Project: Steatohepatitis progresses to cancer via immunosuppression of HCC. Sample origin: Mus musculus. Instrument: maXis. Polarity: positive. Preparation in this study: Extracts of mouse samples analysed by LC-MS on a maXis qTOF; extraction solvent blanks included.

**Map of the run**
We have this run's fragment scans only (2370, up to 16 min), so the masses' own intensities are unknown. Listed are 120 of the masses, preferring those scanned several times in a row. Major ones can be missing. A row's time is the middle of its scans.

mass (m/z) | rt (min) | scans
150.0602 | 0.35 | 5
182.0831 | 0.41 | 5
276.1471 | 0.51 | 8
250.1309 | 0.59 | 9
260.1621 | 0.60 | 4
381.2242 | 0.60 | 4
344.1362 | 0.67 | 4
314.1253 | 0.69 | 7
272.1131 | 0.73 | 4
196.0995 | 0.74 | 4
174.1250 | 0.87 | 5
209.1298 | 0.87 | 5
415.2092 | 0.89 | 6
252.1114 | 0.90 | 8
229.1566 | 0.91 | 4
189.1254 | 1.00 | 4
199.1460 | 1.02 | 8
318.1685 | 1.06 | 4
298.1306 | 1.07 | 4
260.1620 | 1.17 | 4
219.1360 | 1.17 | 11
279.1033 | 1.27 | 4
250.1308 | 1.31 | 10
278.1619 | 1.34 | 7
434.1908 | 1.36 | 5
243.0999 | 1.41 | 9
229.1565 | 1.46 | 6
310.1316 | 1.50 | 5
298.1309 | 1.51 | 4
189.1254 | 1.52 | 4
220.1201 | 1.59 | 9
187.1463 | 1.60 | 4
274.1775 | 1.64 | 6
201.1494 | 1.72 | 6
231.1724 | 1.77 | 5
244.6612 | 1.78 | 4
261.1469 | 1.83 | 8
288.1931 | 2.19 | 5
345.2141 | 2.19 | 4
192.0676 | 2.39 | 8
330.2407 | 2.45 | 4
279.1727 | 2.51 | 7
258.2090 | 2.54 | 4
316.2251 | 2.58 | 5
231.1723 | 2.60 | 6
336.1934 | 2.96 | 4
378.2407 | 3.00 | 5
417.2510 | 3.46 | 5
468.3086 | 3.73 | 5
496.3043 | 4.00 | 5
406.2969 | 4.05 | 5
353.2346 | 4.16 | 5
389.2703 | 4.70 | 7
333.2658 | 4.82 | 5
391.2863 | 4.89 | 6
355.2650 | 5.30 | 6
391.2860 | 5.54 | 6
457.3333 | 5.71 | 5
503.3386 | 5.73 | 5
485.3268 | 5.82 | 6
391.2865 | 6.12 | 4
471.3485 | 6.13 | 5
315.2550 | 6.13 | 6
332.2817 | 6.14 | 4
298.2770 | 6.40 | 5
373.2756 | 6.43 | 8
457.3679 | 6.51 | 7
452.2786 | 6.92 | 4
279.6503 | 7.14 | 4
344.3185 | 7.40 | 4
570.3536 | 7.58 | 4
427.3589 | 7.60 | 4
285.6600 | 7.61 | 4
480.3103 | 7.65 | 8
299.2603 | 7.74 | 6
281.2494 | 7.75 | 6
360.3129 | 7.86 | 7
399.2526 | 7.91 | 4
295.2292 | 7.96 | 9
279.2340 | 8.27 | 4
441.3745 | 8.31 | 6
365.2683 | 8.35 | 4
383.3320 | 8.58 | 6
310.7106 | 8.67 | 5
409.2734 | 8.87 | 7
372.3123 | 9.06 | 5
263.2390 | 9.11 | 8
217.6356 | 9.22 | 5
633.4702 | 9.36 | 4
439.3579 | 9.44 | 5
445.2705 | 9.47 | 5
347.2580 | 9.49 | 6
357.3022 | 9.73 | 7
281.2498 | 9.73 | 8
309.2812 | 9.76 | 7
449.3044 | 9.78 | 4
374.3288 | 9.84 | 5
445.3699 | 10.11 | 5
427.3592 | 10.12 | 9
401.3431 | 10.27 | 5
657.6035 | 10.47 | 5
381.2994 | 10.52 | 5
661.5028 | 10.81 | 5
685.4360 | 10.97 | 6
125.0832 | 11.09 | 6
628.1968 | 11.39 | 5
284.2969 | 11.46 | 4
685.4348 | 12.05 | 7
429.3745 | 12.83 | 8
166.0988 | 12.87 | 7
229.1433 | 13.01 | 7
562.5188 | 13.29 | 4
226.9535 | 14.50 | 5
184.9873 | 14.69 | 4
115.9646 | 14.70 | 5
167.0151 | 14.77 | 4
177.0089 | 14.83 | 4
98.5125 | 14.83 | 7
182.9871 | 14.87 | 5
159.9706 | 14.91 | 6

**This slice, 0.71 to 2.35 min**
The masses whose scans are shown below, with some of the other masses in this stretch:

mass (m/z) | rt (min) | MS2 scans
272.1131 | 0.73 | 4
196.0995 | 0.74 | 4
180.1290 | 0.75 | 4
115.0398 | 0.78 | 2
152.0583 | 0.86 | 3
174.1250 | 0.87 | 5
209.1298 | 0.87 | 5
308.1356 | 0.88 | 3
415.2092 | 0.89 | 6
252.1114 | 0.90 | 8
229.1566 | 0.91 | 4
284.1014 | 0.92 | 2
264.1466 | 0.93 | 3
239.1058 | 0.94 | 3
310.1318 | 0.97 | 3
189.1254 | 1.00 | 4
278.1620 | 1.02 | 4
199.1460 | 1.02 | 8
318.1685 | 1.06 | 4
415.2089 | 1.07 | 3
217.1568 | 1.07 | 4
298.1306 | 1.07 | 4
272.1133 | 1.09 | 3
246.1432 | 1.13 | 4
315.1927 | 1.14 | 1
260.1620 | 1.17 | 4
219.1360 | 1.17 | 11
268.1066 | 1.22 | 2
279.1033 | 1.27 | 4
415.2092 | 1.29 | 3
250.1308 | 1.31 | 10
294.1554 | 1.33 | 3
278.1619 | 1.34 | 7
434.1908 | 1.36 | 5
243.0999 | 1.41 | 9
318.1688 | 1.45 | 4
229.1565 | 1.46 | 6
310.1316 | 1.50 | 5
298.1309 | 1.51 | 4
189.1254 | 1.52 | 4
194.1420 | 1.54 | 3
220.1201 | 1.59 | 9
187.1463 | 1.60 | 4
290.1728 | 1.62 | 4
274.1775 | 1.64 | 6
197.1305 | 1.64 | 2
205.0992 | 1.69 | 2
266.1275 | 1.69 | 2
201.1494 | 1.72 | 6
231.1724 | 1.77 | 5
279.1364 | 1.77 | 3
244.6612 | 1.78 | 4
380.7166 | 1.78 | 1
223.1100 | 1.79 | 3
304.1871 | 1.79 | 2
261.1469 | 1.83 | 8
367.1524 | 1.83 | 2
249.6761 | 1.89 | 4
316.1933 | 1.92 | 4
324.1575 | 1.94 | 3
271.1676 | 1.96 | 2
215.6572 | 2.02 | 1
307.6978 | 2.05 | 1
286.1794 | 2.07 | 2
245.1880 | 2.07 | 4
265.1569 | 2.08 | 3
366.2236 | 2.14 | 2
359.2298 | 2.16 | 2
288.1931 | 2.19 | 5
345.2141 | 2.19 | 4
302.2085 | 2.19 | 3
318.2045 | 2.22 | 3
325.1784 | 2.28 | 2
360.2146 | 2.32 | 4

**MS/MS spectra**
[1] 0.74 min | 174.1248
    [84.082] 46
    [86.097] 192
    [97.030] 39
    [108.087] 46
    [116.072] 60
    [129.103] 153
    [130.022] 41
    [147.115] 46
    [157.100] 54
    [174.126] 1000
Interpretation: Tentative composition C7H16N3O2+. A better scan would help confirm this.

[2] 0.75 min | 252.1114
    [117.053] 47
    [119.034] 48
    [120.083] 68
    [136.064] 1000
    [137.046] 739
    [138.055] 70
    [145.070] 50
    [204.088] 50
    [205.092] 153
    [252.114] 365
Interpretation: Tentatively Deoxyadenosine, Nc1ncnc2c1ncn2C1CC(O)C(CO)O1 (C10H13N5O3, [M+H]+). Estimated probability 0.51.
Assigned peaks: 119.034: C5H3N4+; 137.046: C5H5N4O+; 138.055: C7H8NO2+; 204.088: C9H10N5O+
Chance of each structure for C10H13N5O3 [M+H]+: Deoxyadenosine, Nc1ncnc2c1ncn2C1CC(O)C(CO)O1 (51%); cordycepin, Nc1ncnc2c1ncn2C1OC(CO)CC1O (10%); 5'-deoxyadenosine, CC1OC(n2cnc3c(N)ncnc32)C(O)C1O (7%); other (32%)

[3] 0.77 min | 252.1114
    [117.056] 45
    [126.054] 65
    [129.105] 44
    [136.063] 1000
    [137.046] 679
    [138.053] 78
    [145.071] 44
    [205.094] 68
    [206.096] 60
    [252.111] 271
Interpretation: Tentatively Deoxyadenosine, Nc1ncnc2c1ncn2C1CC(O)C(CO)O1 (C10H13N5O3, [M+H]+). Estimated probability 0.56.
Assigned peaks: 117.056: C5H9O3+; 136.063: C5H6N5+; 137.046: C5H5N4O+; 145.071: C4H9N4O2+; 252.111: C10H14N5O3+ (precursor)
Chance of each structure for C10H13N5O3 [M+H]+: Deoxyadenosine, Nc1ncnc2c1ncn2C1CC(O)C(CO)O1 (56%); 5'-deoxyadenosine, CC1OC(n2cnc3c(N)ncnc32)C(O)C1O (4%); cordycepin, Nc1ncnc2c1ncn2C1OC(CO)CC1O (4%); other (36%)

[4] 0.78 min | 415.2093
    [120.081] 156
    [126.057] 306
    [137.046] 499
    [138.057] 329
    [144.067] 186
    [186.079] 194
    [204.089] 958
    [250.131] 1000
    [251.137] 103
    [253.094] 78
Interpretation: By mass alone: 126.057 C6H8NO2+. Ranked ion formulas (unconfirmed): C19H31N2O8+, score 0.17.

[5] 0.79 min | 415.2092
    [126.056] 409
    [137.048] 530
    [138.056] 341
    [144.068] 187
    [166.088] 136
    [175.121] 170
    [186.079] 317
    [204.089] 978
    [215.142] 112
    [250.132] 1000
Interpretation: Ranked ion formulas (unconfirmed): C19H31N2O8+, score 0.21.

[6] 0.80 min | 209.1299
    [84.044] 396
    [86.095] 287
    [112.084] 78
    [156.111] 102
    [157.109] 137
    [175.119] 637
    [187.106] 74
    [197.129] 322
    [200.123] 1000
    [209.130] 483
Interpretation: Not annotated.

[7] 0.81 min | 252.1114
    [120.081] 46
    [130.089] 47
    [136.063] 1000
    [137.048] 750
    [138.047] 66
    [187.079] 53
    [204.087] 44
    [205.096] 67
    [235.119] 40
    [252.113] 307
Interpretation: Tentatively Deoxyadenosine, Nc1ncnc2c1ncn2C1CC(O)C(CO)O1 (C10H13N5O3, [M+H]+). Estimated probability 0.57.
Assigned peaks: 120.081: C8H10N+; 136.063: C5H6N5+; 204.087: C9H10N5O+; 252.113: C10H14N5O3+ (precursor)
Chance of each structure for C10H13N5O3 [M+H]+: Deoxyadenosine, Nc1ncnc2c1ncn2C1CC(O)C(CO)O1 (57%); 5'-deoxyadenosine, CC1OC(n2cnc3c(N)ncnc32)C(O)C1O (4%); cordycepin, Nc1ncnc2c1ncn2C1OC(CO)CC1O (4%); other (35%)

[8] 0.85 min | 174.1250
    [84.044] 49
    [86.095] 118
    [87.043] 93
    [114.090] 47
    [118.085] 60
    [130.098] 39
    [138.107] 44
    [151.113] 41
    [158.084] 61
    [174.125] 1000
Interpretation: Tentative composition C7H16N3O2+. A better scan would help confirm this.

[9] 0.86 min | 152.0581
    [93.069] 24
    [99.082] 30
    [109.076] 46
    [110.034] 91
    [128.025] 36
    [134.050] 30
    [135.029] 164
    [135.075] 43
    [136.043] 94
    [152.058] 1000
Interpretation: Ion formula C5H6N5O+; adduct and structure open.

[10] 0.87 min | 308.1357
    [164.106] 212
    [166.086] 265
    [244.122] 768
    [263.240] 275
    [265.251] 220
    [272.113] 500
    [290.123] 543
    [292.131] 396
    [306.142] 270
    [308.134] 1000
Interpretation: Tentative composition C12H22NO8+. A better scan would help confirm this.

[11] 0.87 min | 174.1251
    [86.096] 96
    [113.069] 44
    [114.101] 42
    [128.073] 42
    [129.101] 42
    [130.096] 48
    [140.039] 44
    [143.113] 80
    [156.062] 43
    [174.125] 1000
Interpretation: Tentative composition C7H16N3O2+. A better scan would help confirm this.

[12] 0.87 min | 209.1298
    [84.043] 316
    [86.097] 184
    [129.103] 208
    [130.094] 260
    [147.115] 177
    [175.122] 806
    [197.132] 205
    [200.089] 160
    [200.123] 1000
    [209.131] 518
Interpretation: By mass alone: 86.097 C5H12N+. Commonly read as 86.097 (leucine or isoleucine immonium), though other structures fit.

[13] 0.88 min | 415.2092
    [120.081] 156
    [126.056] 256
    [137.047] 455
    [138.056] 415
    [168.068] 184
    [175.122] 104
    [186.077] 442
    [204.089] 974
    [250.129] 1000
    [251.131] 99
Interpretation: By mass alone: 120.081 C8H10N+. Commonly read as 120.081 (phenylalanine immonium), though other structures fit. Ranked ion formulas (unconfirmed): C19H31N2O8+, score 0.18.

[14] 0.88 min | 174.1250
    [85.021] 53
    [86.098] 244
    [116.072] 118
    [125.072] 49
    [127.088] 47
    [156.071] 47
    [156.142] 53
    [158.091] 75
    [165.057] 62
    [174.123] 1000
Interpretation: Tentative composition C7H16N3O2+. A better scan would help confirm this.

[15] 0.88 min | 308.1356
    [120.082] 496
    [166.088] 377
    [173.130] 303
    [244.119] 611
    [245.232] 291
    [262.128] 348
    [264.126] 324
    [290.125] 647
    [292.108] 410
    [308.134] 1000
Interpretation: Tentative composition C12H22NO8+. A better scan would help confirm this.

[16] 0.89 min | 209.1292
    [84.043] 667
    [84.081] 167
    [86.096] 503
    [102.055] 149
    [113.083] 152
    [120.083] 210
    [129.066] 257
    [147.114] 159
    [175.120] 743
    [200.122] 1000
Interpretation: Tentative composition C11H17N2O2+. This spectrum alone may not be enough to confirm it. Some main peaks are unassigned, so the spectrum may be mixed.

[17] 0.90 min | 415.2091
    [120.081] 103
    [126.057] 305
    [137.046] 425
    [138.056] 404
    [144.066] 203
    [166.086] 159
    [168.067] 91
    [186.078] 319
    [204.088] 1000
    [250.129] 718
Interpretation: By mass alone: 126.057 C6H8NO2+. Ranked ion formulas (unconfirmed): C19H31N2O8+, score 0.27.

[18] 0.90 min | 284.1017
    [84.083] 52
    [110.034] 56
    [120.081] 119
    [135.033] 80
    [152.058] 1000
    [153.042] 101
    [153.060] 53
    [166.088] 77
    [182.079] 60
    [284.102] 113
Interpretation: C10H14N5O5+; most likely C10H13N5O5 as [M+H]+. No structure assigned. Estimated probability 0.86.
Assigned peaks: 110.034: C4H4N3O+; 120.081: C8H10N+; 152.058: C5H6N5O+; 153.042: C5H5N4O2+; 284.102: C10H14N5O5+ (precursor)
Chance of each structure for C10H13N5O5 [M+H]+: Guanosine, Nc1nc2c(ncn2C2OC(CO)C(O)C2O)c(=O)[nH]1 (23%); Crotonoside, Nc1nc(O)nc2c1ncn2C1OC(CO)C(O)C1O (4%); CC1(O)C(O)C(O)OC1n1cnc2c(=O)[nH]c(N)nc21 (3%); other (70%)

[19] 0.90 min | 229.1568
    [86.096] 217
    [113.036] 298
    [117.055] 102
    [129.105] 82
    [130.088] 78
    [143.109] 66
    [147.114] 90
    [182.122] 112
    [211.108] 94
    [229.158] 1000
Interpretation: Tentative composition C11H21N2O3+. A better scan would help confirm this.

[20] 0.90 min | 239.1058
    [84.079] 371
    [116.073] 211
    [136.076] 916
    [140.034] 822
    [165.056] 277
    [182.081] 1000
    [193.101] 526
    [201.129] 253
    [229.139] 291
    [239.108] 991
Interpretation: Precursor loses CH2O2 to 193.101. By mass alone: 116.073 C5H10NO2+. Ranked ion formulas (unconfirmed): C11H15N2O4+, score 0.21.

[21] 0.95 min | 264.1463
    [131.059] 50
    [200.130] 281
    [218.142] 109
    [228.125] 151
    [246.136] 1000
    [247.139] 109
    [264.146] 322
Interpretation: C11H22NO6+; most likely C11H21NO6 as [M+H]+. No structure assigned. Estimated probability 0.99.
Assigned peaks: 200.130: C10H18NO3+; 218.142: C10H20NO4+; 228.125: C11H18NO4+; 246.136: C11H20NO5+; 264.146: C11H22NO6+ (precursor)
Chance of each structure for C11H21NO6 [M+H]+: CC(C)CC(NCC(=O)C(O)C(O)CO)C(=O)O (19%); CC(C)CC(NCC1(O)OCC(O)C1O)C(=O)O (in silico) (11%); CCC(C)C(NCC(=O)C(O)C(O)CO)C(=O)O (4%); other (66%)

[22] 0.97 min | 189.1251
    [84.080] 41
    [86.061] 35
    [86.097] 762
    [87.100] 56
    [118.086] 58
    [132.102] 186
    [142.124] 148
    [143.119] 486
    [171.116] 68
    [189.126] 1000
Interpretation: Formula C8H16N2O3, ion [M+H]+. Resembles Gly-Leu (N(C(=O)CN)C(CC(C)C)C(=O)O) but not peak for peak; possibly an isomer. Ambiguous: Gly-Ile (CCC(C)C(NC(=O)CN)C(=O)O) fits too.
Assigned peaks: 86.097: C5H12N+; 132.102: C6H14NO2+; 143.119: C7H15N2O+; 189.126: C8H17N2O3+ (precursor)

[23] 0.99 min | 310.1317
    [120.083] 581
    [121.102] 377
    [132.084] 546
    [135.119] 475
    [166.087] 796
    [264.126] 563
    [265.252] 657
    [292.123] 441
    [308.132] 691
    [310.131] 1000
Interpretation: Precursor loses H2O to 292.123, CH2O2 to 264.126.

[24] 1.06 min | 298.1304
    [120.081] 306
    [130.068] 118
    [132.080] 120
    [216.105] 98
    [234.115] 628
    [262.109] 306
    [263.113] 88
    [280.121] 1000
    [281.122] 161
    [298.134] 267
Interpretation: C14H20NO6+; most likely C14H19NO6 as [M+H]+. No structure assigned. Estimated probability 0.95.
Assigned peaks: 120.081: C8H10N+; 132.080: C9H10N+; 234.115: C13H16NO3+; 262.109: C14H16NO4+; 280.121: C14H18NO5+
Chance of each structure for C14H19NO6 [M+H]+: O=C(O)C(Cc1ccccc1)NCC1(O)OCC(O)C1O (24%); O=C(O)C(Cc1ccccc1)NCC(=O)C(O)C(O)CO (19%); other (57%)

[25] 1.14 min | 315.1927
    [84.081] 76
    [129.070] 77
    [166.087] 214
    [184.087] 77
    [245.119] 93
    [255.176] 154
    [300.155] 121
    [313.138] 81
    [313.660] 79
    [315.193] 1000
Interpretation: By mass alone: 84.081 C5H10N+. Commonly read as 84.081 (lysine or pipecolate immonium), though other structures fit.

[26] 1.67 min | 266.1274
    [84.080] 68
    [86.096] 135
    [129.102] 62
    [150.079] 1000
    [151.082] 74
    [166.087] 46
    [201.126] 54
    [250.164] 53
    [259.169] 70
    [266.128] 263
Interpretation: C11H16N5O3+; most likely C11H15N5O3 as [M+H]+. No structure assigned. Estimated probability 0.88.
Assigned peaks: 84.080: C5H10N+; 86.096: C5H12N+; 129.102: C6H13N2O+; 150.079: C6H8N5+; 166.087: C9H12NO2+; 266.128: C11H16N5O3+ (precursor)
Chance of each structure for C11H15N5O3 [M+H]+: N6-Methyl-deoxyadenosine, CNc1ncnc2c1ncn2C1CC(O)C(CO)O1 (21%); other (79%)

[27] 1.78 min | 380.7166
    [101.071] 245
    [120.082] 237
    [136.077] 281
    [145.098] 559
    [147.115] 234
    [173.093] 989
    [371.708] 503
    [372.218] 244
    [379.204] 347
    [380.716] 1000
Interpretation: By mass alone: 101.071 C4H9N2O+.

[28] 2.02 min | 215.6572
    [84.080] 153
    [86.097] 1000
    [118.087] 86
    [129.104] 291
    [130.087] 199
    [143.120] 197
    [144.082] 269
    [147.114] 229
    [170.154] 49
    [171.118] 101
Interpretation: Not annotated.

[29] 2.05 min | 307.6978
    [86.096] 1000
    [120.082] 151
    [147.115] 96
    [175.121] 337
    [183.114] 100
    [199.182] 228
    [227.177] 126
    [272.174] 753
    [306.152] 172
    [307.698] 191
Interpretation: By mass alone: 86.096 C5H12N+. Commonly read as 86.096 (leucine or isoleucine immonium), though other structures fit.

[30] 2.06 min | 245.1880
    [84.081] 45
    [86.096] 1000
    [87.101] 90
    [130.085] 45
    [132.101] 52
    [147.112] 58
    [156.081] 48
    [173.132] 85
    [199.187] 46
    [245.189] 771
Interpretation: C12H25N2O3+; most likely C12H24N2O3 as [M+H]+. No structure assigned. A better scan would help confirm this. Estimated probability 0.84.
Assigned peaks: 84.081: C5H10N+; 86.096: C5H12N+; 132.101: C6H14NO2+; 147.112: C6H15N2O2+; 245.189: C12H25N2O3+ (precursor)
Chance of each structure for C12H24N2O3 [M+H]+: Leucylleucine, CC(C)CC(N)C(=O)NC(CC(C)C)C(=O)O (6%); H-Leu-Ile-OH, CCC(C)C(NC(=O)C(N)CC(C)C)C(=O)O (4%); other (90%)

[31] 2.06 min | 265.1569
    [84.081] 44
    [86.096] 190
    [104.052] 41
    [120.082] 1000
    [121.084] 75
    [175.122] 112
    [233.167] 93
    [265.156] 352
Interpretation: [M+H]+ of C14H20N2O3; probably Phenylalanylvaline, CC(C)C(NC(=O)C(N)Cc1ccccc1)C(=O)O or a near isomer. Estimated probability 0.88.
Assigned peaks: 84.081: C5H10N+; 86.096: C5H12N+; 120.082: C8H10N+; 175.122: C11H15N2+; 265.156: C14H21N2O3+ (precursor)

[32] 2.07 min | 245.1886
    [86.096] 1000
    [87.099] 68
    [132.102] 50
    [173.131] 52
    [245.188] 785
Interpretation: [M+H]+ of C12H24N2O3; a weak lead is Leucylleucine, CC(C)CC(N)C(=O)NC(CC(C)C)C(=O)O or something close to it. Estimated probability 0.54.
Assigned peaks: 86.096: C5H12N+; 132.102: C6H14NO2+; 173.131: C8H17N2O2+; 245.188: C12H25N2O3+ (precursor)

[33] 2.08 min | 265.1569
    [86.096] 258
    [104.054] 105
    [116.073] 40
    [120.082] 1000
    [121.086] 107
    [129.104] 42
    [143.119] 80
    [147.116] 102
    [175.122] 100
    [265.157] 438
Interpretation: [M+H]+ of C14H20N2O3; probably Phenylalanylvaline, CC(C)C(NC(=O)C(N)Cc1ccccc1)C(=O)O or a near isomer. Estimated probability 0.84.
Assigned peaks: 86.096: C5H12N+; 120.082: C8H10N+; 129.104: C6H13N2O+; 143.119: C7H15N2O+; 147.116: C11H15+; 175.122: C11H15N2+; 265.157: C14H21N2O3+ (precursor)

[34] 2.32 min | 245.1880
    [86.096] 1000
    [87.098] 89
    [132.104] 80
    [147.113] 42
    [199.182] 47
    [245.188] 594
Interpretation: [M+H]+ of C12H24N2O3; probably H-Ile-Leu-OH, CCC(C)C(N)C(=O)NC(CC(C)C)C(=O)O or a near isomer. Estimated probability 0.78.
Assigned peaks: 86.096: C5H12N+; 147.113: C6H15N2O2+; 199.182: C11H23N2O+; 245.188: C12H25N2O3+ (precursor)

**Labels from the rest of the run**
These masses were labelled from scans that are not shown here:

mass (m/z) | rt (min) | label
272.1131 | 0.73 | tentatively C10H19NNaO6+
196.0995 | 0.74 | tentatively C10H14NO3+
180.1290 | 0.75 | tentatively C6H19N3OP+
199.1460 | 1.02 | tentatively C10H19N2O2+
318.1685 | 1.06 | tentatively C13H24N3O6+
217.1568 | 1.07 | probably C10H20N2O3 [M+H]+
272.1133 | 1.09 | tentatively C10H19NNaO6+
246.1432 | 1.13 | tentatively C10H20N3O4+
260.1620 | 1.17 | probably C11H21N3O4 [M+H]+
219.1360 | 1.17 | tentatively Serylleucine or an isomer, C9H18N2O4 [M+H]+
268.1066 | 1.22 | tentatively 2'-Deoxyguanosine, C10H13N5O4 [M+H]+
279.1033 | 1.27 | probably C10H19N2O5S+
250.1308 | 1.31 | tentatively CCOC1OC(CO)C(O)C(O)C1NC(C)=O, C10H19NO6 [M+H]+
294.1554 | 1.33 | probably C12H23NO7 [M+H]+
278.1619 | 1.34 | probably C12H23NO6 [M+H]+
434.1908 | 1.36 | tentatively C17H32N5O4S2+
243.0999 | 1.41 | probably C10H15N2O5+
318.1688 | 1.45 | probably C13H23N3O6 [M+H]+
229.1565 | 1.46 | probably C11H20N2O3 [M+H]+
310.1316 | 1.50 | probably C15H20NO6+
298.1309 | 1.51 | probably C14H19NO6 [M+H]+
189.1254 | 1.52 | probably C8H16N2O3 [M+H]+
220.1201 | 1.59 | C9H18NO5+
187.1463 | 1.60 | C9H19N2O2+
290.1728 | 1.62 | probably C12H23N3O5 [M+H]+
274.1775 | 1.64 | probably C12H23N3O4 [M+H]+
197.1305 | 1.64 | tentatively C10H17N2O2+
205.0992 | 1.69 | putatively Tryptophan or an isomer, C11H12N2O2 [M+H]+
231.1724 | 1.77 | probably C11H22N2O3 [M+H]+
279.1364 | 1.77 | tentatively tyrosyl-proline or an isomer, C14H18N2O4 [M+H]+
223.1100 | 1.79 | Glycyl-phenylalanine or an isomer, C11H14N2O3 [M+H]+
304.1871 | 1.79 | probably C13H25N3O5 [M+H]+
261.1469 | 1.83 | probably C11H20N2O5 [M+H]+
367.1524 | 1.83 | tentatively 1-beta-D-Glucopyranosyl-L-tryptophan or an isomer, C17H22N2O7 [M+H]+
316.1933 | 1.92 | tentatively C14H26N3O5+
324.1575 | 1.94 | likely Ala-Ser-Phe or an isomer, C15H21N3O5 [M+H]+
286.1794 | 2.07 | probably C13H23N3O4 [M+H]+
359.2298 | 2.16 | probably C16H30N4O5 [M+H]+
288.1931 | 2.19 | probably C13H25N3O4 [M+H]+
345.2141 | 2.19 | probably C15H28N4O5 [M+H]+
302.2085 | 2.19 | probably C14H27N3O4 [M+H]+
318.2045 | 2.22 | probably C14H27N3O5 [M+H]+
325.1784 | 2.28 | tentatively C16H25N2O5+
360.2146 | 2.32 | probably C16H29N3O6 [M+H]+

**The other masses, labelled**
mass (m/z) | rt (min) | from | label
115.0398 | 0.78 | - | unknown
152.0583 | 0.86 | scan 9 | probably C5H6N5O+
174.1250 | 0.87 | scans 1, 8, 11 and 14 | tentatively C7H16N3O2+
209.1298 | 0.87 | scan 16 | tentatively C11H17N2O2+ (the spectrum may be mixed)
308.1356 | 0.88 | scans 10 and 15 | tentatively C12H22NO8+
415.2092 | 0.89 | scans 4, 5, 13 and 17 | unknown
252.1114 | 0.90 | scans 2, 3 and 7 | tentatively Deoxyadenosine, C10H13N5O3 [M+H]+
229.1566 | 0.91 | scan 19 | tentatively C11H21N2O3+
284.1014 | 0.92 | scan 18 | probably C10H13N5O5 [M+H]+
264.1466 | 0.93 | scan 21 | probably C11H21NO6 [M+H]+
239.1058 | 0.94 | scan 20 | unknown
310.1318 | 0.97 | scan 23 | unknown
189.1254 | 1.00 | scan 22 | tentatively Gly-Leu or an isomer, C8H16N2O3 [M+H]+
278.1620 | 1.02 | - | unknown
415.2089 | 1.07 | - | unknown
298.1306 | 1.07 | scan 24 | probably C14H19NO6 [M+H]+
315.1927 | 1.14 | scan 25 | unknown
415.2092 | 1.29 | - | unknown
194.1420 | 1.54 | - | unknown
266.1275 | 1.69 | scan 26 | probably C11H15N5O3 [M+H]+
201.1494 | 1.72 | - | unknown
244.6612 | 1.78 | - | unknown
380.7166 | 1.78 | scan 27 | unknown
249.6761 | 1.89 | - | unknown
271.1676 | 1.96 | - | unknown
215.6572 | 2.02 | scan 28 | unknown
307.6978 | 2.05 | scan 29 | unknown
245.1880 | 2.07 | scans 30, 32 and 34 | likely H-Ile-Leu-OH or an isomer, C12H24N2O3 [M+H]+
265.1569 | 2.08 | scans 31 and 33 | likely Phenylalanylvaline or an isomer, C14H20N2O3 [M+H]+
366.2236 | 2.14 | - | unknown